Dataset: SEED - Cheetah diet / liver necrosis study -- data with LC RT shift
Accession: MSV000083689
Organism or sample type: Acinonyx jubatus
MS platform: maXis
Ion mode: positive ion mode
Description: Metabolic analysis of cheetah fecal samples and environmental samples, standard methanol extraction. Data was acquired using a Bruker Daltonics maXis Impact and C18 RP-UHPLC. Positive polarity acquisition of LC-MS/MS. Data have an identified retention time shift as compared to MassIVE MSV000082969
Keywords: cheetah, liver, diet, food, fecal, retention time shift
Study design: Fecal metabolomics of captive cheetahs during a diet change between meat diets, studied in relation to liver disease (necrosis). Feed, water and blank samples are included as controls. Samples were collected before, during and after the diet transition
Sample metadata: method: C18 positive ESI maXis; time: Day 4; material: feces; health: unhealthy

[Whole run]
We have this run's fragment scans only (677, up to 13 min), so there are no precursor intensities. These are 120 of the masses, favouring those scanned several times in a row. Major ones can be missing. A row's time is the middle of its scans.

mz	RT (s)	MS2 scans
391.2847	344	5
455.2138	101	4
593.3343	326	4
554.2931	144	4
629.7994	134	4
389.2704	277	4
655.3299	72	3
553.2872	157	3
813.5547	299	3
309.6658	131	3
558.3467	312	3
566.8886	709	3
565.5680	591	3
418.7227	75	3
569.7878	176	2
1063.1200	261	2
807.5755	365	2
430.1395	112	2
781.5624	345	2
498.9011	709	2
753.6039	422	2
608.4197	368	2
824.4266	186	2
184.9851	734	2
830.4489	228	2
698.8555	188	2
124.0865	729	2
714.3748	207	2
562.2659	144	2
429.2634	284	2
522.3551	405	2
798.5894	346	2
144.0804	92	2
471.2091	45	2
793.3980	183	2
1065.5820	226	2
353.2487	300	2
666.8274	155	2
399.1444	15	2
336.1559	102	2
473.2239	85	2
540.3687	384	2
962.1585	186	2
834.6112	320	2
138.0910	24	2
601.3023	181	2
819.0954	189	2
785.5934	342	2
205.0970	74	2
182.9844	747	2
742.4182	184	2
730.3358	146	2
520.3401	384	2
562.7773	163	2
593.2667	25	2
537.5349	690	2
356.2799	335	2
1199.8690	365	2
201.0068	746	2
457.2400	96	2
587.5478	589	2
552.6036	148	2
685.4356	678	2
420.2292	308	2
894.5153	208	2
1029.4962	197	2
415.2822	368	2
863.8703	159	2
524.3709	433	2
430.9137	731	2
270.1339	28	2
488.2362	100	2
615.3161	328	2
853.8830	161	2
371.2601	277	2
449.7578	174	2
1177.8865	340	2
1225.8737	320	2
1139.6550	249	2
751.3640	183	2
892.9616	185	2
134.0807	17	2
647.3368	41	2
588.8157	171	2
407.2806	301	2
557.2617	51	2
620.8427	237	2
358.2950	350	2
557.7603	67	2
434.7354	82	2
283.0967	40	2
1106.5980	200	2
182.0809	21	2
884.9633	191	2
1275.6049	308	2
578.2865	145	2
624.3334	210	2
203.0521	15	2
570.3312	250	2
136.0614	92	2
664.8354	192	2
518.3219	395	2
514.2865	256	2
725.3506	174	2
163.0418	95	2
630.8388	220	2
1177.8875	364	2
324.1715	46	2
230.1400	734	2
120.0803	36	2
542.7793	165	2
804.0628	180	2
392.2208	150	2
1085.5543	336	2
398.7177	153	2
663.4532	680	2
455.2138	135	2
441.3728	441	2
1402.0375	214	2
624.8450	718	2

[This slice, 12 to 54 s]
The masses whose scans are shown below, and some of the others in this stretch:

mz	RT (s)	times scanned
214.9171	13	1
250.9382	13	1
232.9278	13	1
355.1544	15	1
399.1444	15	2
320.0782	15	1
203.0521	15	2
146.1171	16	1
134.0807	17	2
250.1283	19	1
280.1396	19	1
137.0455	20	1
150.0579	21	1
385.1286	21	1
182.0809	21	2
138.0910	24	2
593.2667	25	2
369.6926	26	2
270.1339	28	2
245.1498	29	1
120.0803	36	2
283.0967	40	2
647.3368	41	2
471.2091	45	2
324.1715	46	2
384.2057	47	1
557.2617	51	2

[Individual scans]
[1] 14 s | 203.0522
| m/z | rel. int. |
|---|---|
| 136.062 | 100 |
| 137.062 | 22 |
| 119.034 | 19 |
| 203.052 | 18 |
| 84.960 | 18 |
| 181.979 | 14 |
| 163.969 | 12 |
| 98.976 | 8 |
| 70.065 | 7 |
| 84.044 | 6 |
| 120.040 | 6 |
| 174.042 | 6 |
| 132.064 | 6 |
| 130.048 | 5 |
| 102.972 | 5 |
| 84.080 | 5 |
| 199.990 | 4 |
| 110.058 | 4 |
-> Tentative composition C6H12NaO6+. This spectrum alone may not be enough to confirm it. Much of the strong signal is not assigned to this ion.

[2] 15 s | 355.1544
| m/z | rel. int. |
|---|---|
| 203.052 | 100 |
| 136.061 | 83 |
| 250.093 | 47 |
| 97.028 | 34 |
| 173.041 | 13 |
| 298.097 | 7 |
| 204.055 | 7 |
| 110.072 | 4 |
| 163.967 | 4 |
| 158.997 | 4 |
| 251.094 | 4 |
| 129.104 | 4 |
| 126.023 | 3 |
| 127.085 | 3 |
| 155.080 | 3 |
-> Tentative composition C14H23N6O3S+. This scan alone may not settle the call.
Peak assignments: 97.028 C5H5O2+; 110.072 C5H8N3+; 136.061 C5H6N5+; 250.093 C10H12N5O3+; 298.097 C11H16N5O3S+ loss of C3H7N

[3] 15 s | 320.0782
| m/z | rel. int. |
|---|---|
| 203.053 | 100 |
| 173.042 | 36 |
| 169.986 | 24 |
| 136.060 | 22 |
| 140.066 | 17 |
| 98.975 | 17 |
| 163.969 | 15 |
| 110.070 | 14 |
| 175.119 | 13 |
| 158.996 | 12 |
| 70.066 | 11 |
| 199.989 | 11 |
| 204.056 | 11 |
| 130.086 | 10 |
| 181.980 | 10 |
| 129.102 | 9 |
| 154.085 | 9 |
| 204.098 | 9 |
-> Fragments with one fitting formula: 70.066 C4H8N+.

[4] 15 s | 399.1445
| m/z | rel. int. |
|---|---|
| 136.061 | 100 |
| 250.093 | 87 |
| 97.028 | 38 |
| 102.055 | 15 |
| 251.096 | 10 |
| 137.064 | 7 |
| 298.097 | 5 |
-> [M+H]+ of S-adenosyl-L-methionine (C15H22N6O5S); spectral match. C[S+](CCC(N)C(=O)[O-])CC1OC(n2cnc3c(N)ncnc32)C(O)C1O. Compound class: 5-deoxyribonucleosides.
Peak assignments: 97.028 C5H5O2+; 102.055 C4H8NO2+; 250.093 C10H12N5O3+; 298.097 C11H16N5O3S+

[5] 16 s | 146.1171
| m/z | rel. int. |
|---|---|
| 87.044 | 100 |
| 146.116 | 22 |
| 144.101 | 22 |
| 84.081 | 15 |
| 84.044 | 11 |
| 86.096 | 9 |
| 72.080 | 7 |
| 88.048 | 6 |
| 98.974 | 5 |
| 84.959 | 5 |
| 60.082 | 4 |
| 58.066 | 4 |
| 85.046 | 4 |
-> [M]+ of C7H16NO2; best candidate, uncertain: Acetylcholine, CC(=O)OCC[N+](C)(C)C.
Possible structures for C7H16NO2 [M]+ (probability): 0.57 Acetylcholine, CC(=O)OCC[N+](C)(C)C; 0.09 Deoxycarnitine, C[N+](C)(C)CCCC(=O)O; 0.34 something else
Peak assignments: 58.066 C3H8N+ loss of C4H8O2; 60.082 C3H10N+ loss of C4H6O2; 72.080 C4H10N+ loss of C3H6O2; 84.044 C4H6NO+; 84.081 C5H10N+ loss of C2H6O2; 86.096 C5H12N+ loss of C2H4O2; 87.044 C4H7O2+ loss of C3H9N; 146.116 precursor

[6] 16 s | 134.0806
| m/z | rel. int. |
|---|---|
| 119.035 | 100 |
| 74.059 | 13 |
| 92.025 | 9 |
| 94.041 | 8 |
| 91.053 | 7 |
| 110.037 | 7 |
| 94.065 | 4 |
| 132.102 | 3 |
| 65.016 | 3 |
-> Losses from the precursor: C2H4O2 to 74.059. Fragments with one fitting formula: 74.059 C3H8NO+.

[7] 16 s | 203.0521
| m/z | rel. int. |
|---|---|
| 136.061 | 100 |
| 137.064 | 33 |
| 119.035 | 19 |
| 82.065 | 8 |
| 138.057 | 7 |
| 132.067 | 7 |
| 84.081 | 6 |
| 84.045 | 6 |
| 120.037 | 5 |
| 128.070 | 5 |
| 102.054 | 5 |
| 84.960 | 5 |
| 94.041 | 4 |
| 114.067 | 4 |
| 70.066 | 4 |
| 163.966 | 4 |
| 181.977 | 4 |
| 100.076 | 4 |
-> Tentative composition C6H12NaO6+. May be an in-source fragment. Much of the strong signal is not assigned to this ion.

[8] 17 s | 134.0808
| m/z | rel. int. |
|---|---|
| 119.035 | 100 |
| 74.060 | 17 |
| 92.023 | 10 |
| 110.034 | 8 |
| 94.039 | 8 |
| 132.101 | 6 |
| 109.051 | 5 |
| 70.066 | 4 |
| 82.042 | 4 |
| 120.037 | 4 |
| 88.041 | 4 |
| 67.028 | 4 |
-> Losses from the precursor: C2H4O2 to 74.060. Fragments with one fitting formula: 74.060 C3H8NO+.

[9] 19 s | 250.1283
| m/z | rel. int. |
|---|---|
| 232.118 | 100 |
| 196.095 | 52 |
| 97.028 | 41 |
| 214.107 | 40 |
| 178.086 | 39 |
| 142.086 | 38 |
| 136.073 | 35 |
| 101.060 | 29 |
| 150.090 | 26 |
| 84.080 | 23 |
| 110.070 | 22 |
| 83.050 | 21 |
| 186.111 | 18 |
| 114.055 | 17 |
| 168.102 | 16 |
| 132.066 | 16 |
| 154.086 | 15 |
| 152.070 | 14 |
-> Ion C10H20NO6+, likely [M+H]+ of C10H19NO6; structure open.
Possible structures for C10H19NO6 [M+H]+ (probability): 0.14 O=C(O)CCCCNCC(=O)C(O)C(O)CO (in silico); 0.12 O=C(O)CCCCNCC1(O)OCC(O)C1O; 0.03 O=C(O)CCCCNC1C(O)OCC(O)C1O (in silico); 0.71 something else
Peak assignments: 83.050 C5H7O+; 84.080 C5H10N+; 97.028 C5H5O2+; 101.060 C5H9O2+; 114.055 C5H8NO2+; 132.066 C5H10NO3+; 142.086 C7H12NO2+; 150.090 C9H12NO+; 152.070 C8H10NO2+; 154.086 C8H12NO2+; 168.102 C9H14NO2+; 178.086 C10H12NO2+; 186.111 C9H16NO3+ loss of CH2O2 + H2O; 196.095 C10H14NO3+ loss of 3 H2O; 214.107 C10H16NO4+ loss of 2 H2O; 232.118 C10H18NO5+ loss of H2O

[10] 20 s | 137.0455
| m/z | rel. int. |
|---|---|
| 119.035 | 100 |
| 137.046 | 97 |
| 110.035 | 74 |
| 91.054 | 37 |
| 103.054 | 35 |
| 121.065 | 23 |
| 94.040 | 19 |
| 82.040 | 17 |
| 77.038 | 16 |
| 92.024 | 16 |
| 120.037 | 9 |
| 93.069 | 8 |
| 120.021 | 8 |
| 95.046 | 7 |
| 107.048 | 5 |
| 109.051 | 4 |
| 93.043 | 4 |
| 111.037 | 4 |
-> Likely Hypoxanthine, Oc1ncnc2nc[nH]c12 (C5H4N4O, [M+H]+).
Possible structures for C5H4N4O [M+H]+ (probability): 0.82 Hypoxanthine, Oc1ncnc2nc[nH]c12; 0.05 Allopurinol, Oc1ncnc2n[nH]cc12; 0.13 something else
Peak assignments: 82.040 C3H4N3+ loss of C2HNO; 92.024 C4H2N3+ loss of CH3NO; 94.040 C4H4N3+ loss of HNCO; 109.051 C4H5N4+ loss of CO; 110.035 C4H4N3O+ loss of HCN; 119.035 C5H3N4+ loss of H2O; 137.046 precursor

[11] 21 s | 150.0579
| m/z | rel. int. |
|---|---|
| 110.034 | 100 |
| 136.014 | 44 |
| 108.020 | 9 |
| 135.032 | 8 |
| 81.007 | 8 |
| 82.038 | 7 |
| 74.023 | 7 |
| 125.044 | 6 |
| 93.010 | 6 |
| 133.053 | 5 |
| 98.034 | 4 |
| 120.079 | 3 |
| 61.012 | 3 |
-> Tentative composition C5H12NO2S+. Much of the strong signal is not assigned to this ion.

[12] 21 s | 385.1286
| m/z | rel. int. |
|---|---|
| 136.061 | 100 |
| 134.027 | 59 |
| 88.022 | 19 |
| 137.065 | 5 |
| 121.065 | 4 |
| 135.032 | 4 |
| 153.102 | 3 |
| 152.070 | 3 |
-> Likely S-adenosylhomocysteine, Nc1ncnc2c1ncn2C1OC(CSCCC(N)C(=O)O)C(O)C1O (C14H20N6O5S, [M+H]+). Class: 5'-deoxyribonucleosides.
Possible structures for C14H20N6O5S [M+H]+ (probability): 0.88 S-adenosylhomocysteine, Nc1ncnc2c1ncn2C1OC(CSCCC(N)C(=O)O)C(O)C1O; 0.12 something else
Peak assignments: 88.022 C3H6NS+; 134.027 C4H8NO2S+

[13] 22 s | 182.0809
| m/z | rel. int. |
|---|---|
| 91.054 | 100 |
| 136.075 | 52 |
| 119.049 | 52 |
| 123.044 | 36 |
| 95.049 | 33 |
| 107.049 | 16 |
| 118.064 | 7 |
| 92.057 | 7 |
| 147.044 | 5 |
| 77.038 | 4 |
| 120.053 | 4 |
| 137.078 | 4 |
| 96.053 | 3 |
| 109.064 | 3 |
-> Tyrosine, C9H11NO3, [M+H]+, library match (level 2). SMILES NC(Cc1ccc(O)cc1)C(=O)O. Compound class: Organic acids and derivatives / Carboxylic acids and derivatives.
Peak assignments: 77.038 C6H5+ phenyl; 91.054 C7H7+ benzyl/tropylium; 95.049 C6H7O+ loss of C3H5NO2; 107.049 C7H7O+ hydroxybenzyl; 119.049 C8H7O+ loss of CH5NO2; 123.044 C7H7O2+ loss of C2H5NO; 136.075 C8H10NO+ tyrosine immonium

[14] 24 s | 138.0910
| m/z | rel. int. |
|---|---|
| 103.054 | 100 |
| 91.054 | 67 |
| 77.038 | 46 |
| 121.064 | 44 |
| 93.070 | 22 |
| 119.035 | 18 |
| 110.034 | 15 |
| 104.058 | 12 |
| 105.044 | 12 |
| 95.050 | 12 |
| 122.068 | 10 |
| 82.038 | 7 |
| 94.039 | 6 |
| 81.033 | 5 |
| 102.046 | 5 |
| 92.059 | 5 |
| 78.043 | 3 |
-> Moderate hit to Tyramine, NCCc1ccc(O)cc1; C8H11NO as [M+H]+. The formula is firmer than the structure. (Benzene and substituted derivatives).
Peak assignments: 77.038 C6H5+ loss of C2H7NO; 91.054 C7H7+ loss of CH5NO; 93.070 C7H9+ loss of CH3NO; 95.050 C6H7O+ loss of C2H5N; 103.054 C8H7+ loss of H2O + NH3; 121.064 C8H9O+ loss of NH3

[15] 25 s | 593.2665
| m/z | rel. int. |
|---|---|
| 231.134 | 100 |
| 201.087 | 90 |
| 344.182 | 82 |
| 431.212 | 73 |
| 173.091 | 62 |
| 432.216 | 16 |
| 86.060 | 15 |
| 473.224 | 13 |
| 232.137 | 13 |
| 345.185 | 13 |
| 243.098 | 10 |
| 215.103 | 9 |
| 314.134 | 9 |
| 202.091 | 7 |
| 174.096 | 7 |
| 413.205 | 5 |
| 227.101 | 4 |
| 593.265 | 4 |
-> Ion C24H41N4O13+, likely [M+H]+ of C24H40N4O13; structure open. Class: Carboxylic acids and derivatives.
Possible structures for C24H40N4O13 [M+H]+ (probability): 0.14 CC(C)C(NC(=O)C1CC(O)CN1C(=O)C1CC(O)CN1C(=O)C(N)COC1OC(CO)C(O)C(O)C1O)C(=O)O (in silico); 0.86 something else
Peak assignments: 86.060 C4H8NO+; 173.091 C7H13N2O3+; 201.087 C8H13N2O4+; 215.103 C9H15N2O4+; 227.101 C10H15N2O4+; 231.134 C10H19N2O4+; 243.098 C10H15N2O5+; 314.134 C13H20N3O6+; 344.182 C15H26N3O6+; 593.265 precursor

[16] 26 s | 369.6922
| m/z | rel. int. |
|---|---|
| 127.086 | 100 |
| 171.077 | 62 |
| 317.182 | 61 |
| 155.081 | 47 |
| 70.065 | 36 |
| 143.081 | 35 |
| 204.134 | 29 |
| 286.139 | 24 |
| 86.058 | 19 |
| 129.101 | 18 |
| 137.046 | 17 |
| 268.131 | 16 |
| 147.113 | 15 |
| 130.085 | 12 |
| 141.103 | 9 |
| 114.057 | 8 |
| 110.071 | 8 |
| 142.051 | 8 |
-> Fragments with one fitting formula: 70.065 C4H8N+. Possible markers: 70.065 (proline immonium).

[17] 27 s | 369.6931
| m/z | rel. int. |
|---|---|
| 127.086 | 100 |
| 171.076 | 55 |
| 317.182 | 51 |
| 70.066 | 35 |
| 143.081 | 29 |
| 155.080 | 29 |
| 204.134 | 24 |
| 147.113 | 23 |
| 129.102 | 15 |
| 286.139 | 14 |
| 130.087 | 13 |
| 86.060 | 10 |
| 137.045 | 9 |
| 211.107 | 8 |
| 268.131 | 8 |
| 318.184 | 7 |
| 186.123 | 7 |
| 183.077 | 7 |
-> Fragments with one fitting formula: 86.060 C4H8NO+, 70.066 C4H8N+. Possible markers: 70.066 (proline immonium).

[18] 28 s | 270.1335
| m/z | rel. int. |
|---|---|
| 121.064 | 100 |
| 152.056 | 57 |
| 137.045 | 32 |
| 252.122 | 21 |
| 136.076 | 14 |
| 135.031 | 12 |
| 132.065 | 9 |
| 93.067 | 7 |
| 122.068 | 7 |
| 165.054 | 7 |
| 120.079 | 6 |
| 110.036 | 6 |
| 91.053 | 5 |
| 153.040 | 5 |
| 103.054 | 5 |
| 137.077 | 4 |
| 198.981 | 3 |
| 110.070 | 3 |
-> Ion C13H20NO5+, likely [M+H]+ of C13H19NO5; structure open. Class: Phenols. This scan alone may not settle the call.
Peak assignments: 91.053 C7H7+; 103.054 C8H7+; 121.064 C8H9O+; 132.065 C5H10NO3+; 136.076 C8H10NO+; 137.045 C4H9O5+; 152.056 C4H10NO5+; 165.054 C9H9O3+; 252.122 C13H18NO4+ loss of H2O

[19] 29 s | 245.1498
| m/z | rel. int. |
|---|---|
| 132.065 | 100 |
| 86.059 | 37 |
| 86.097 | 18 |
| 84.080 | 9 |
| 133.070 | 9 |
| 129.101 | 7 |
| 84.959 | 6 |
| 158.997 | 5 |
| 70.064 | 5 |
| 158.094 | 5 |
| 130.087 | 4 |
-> Ion C11H21N2O4+, likely [M+H]+ of C11H20N2O4; structure open. Class: Carboxylic acids and derivatives.
Possible structures for C11H20N2O4 [M+H]+ (probability): 0.07 CC(C)CC(N)C(=O)N1CC(O)CC1C(=O)O; 0.07 isoleucyl-hydroxyproline, CCC(C)C(N)C(=O)N1CC(O)CC1C(=O)O; 0.86 something else
Peak assignments: 70.064 C4H8N+; 84.080 C5H10N+; 86.059 C4H8NO+; 86.097 C5H12N+; 129.101 C6H13N2O+; 130.087 C6H12NO2+; 132.065 C5H10NO3+

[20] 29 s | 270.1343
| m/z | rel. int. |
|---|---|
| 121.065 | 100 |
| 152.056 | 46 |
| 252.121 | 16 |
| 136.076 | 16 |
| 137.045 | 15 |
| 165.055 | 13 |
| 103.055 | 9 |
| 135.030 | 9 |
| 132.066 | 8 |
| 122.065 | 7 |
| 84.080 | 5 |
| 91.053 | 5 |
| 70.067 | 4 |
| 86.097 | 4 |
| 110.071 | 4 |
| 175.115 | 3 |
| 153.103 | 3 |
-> Ion C13H20NO5+, likely [M+H]+ of C13H19NO5; structure open. Class: Phenols. This scan alone may not settle the call.
Peak assignments: 70.067 C4H8N+; 84.080 C5H10N+; 86.097 C5H12N+; 91.053 C7H7+; 103.055 C8H7+; 121.065 C8H9O+; 132.066 C5H10NO3+; 135.030 C4H7O5+; 136.076 C8H10NO+; 137.045 C4H9O5+; 152.056 C4H10NO5+; 165.055 C9H9O3+; 252.121 C13H18NO4+ loss of H2O

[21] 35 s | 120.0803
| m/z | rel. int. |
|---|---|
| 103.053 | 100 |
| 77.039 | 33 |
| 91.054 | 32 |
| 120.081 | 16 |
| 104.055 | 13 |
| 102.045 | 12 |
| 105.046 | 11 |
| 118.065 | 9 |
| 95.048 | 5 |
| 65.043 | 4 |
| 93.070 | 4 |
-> Ion formula C8H10N+; adduct and structure open.
Peak assignments: 77.039 C6H5+ loss of C2H5N; 91.054 C7H7+ loss of CH3N; 103.053 C8H7+ loss of NH3; 120.081 precursor

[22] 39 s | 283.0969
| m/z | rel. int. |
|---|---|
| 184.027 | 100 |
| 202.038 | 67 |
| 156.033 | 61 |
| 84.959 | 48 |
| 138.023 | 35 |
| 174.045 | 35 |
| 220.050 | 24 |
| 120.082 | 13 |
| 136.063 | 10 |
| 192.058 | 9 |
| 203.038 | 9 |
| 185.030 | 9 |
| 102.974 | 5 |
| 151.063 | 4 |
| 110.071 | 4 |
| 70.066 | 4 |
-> Reads as calcium adduct ion (CaC11H19N2O4+).

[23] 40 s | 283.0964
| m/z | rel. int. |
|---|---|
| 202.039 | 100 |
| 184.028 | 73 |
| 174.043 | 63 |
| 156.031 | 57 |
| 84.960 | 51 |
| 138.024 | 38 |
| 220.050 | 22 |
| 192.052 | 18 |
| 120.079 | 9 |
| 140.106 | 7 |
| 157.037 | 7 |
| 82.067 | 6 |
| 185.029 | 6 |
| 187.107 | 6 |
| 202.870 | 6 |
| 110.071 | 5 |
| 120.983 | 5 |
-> Reads as calcium adduct ion (CaC11H19N2O4+).

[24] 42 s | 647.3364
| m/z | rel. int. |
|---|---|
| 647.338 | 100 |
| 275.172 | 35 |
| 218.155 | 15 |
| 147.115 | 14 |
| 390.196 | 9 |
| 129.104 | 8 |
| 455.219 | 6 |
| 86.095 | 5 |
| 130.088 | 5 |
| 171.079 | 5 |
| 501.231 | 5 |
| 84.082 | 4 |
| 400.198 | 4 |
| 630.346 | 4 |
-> Fragments with one fitting formula: 86.095 C5H12N+, 84.082 C5H10N+.

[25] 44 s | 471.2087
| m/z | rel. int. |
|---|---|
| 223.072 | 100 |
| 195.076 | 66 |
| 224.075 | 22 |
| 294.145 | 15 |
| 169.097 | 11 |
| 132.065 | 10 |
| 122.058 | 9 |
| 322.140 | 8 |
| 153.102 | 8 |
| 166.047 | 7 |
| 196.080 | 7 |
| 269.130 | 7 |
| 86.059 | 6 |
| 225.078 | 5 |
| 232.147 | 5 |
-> Tentative composition C18H32N4NaO9+. This ion alone may not settle the call.
Peak assignments: 122.058 C5H9NNaO+; 132.065 C5H10NO3+; 153.102 C8H13N2O+; 269.130 C16H17N2O2+

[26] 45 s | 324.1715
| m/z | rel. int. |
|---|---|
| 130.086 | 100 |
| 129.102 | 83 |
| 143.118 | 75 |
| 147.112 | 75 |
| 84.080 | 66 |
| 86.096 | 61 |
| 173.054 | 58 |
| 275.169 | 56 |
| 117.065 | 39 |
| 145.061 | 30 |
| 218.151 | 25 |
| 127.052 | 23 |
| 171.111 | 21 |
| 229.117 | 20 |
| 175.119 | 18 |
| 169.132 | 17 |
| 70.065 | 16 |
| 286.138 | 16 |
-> Fragments with one fitting formula: 86.096 C5H12N+, 84.080 C5H10N+, 70.065 C4H8N+. Possible markers: 86.096 (leucine or isoleucine immonium), 84.080 (lysine or pipecolate immonium), 70.065 (proline immonium).

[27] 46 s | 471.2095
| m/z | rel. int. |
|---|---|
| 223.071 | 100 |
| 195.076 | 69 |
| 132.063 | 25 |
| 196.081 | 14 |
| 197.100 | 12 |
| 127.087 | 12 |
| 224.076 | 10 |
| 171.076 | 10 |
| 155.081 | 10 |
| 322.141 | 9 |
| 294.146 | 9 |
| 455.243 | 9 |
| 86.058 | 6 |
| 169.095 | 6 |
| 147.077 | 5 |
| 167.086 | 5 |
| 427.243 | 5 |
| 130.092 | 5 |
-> Tentative composition C18H32N4NaO9+. This ion alone may not settle the call.
Peak assignments: 127.087 C6H11N2O+; 167.086 C13H11+

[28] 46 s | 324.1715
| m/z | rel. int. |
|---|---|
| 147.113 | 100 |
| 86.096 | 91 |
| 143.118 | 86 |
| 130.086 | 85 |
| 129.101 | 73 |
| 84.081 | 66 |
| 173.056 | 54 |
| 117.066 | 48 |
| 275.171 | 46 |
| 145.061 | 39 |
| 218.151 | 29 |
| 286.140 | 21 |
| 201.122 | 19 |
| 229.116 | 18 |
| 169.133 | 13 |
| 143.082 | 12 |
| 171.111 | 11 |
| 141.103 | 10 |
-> Fragments with one fitting formula: 86.096 C5H12N+, 84.081 C5H10N+. Possible markers: 86.096 (leucine or isoleucine immonium), 84.081 (lysine or pipecolate immonium).

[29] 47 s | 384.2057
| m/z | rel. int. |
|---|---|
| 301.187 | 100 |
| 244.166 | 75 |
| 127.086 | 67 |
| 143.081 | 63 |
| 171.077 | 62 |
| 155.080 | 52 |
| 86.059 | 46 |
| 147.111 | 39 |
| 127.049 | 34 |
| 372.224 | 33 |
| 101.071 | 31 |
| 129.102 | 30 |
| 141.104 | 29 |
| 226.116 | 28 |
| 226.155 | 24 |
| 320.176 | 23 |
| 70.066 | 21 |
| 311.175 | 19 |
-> Fragments with one fitting formula: 147.111 C6H15N2O2+, 141.104 C7H13N2O+, 101.071 C4H9N2O+, 86.059 C4H8NO+, 70.066 C4H8N+. Possible markers: 70.066 (proline immonium).

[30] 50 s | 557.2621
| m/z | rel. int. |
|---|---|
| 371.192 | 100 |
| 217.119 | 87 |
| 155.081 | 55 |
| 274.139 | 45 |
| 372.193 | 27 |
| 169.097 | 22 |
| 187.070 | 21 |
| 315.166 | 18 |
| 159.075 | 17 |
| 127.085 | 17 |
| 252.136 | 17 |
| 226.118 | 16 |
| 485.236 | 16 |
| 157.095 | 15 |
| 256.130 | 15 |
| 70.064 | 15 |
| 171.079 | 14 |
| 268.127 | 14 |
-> [2M+H]+ of C14H18N2O4; a weak lead is tyrosyl-proline, NC(Cc1ccc(O)cc1)C(=O)N1CCCC1C(=O)O or something close to it. This ion alone may not settle the call.
Peak assignments: 70.064 C4H8N+; 127.085 C6H11N2O+; 159.075 C6H11N2O3+; 169.097 C8H13N2O2+; 187.070 C7H11N2O4+; 217.119 C9H17N2O4+; 226.118 C10H16N3O3+; 256.130 C11H18N3O4+; 268.127 C12H18N3O4+; 274.139 C11H20N3O5+; 315.166 C13H23N4O5+; 371.192 C16H27N4O6+; 485.236 C25H33N4O6+ loss of C3H4O2

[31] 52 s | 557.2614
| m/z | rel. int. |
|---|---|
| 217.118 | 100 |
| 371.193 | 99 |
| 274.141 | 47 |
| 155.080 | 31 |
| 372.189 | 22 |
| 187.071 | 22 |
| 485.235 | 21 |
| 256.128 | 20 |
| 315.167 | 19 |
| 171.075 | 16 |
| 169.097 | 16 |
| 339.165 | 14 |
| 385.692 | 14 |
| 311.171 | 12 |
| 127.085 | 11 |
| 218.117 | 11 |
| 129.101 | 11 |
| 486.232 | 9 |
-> Likely tyrosyl-proline, NC(Cc1ccc(O)cc1)C(=O)N1CCCC1C(=O)O or a close isomer (C14H18N2O4, [2M+H]+). Class: Carboxylic acids and derivatives. This ion alone may not settle the call.
Peak assignments: 127.085 C6H11N2O+; 129.101 C6H13N2O+; 169.097 C8H13N2O2+; 171.075 C7H11N2O3+; 187.071 C7H11N2O4+; 217.118 C9H17N2O4+; 218.117 C13H16NO2+; 256.128 C11H18N3O4+; 339.165 C15H23N4O5+; 372.189 C20H26N3O4+; 485.235 C25H33N4O6+ loss of C3H4O2

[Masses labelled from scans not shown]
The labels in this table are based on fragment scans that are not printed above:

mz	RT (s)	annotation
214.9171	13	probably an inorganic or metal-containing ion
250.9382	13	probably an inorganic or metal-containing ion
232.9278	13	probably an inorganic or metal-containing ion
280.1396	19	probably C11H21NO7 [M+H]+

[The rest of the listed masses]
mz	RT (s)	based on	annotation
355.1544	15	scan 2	tentatively C14H23N6O3S+
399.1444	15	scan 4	putatively S-adenosyl-L-methionine, C15H22N6O5S [M+H]+
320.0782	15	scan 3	unknown
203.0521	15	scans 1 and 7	tentatively C6H12NaO6+ (the spectrum may be mixed)
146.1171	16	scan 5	tentatively Acetylcholine, C7H16NO2 [M]+
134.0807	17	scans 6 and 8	unknown
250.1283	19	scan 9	probably C10H19NO6 [M+H]+
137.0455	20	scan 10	likely Hypoxanthine, C5H4N4O [M+H]+
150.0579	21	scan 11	tentatively C5H12NO2S+ (the spectrum may be mixed)
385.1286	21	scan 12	likely S-adenosylhomocysteine, C14H20N6O5S [M+H]+
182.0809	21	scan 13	putatively Tyrosine, C9H11NO3 [M+H]+
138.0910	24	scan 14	tentatively Tyramine or an isomer, C8H11NO [M+H]+
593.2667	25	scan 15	probably C24H40N4O13 [M+H]+
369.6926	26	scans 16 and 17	unknown
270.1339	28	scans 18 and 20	probably C13H19NO5 [M+H]+
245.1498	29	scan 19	probably C11H20N2O4 [M+H]+
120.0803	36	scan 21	C8H10N+
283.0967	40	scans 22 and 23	probably a calcium adduct ion
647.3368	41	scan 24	unknown
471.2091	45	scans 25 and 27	tentatively C18H32N4NaO9+
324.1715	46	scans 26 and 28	unknown
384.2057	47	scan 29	unknown
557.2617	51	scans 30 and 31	likely tyrosyl-proline or an isomer, C14H18N2O4 [2M+H]+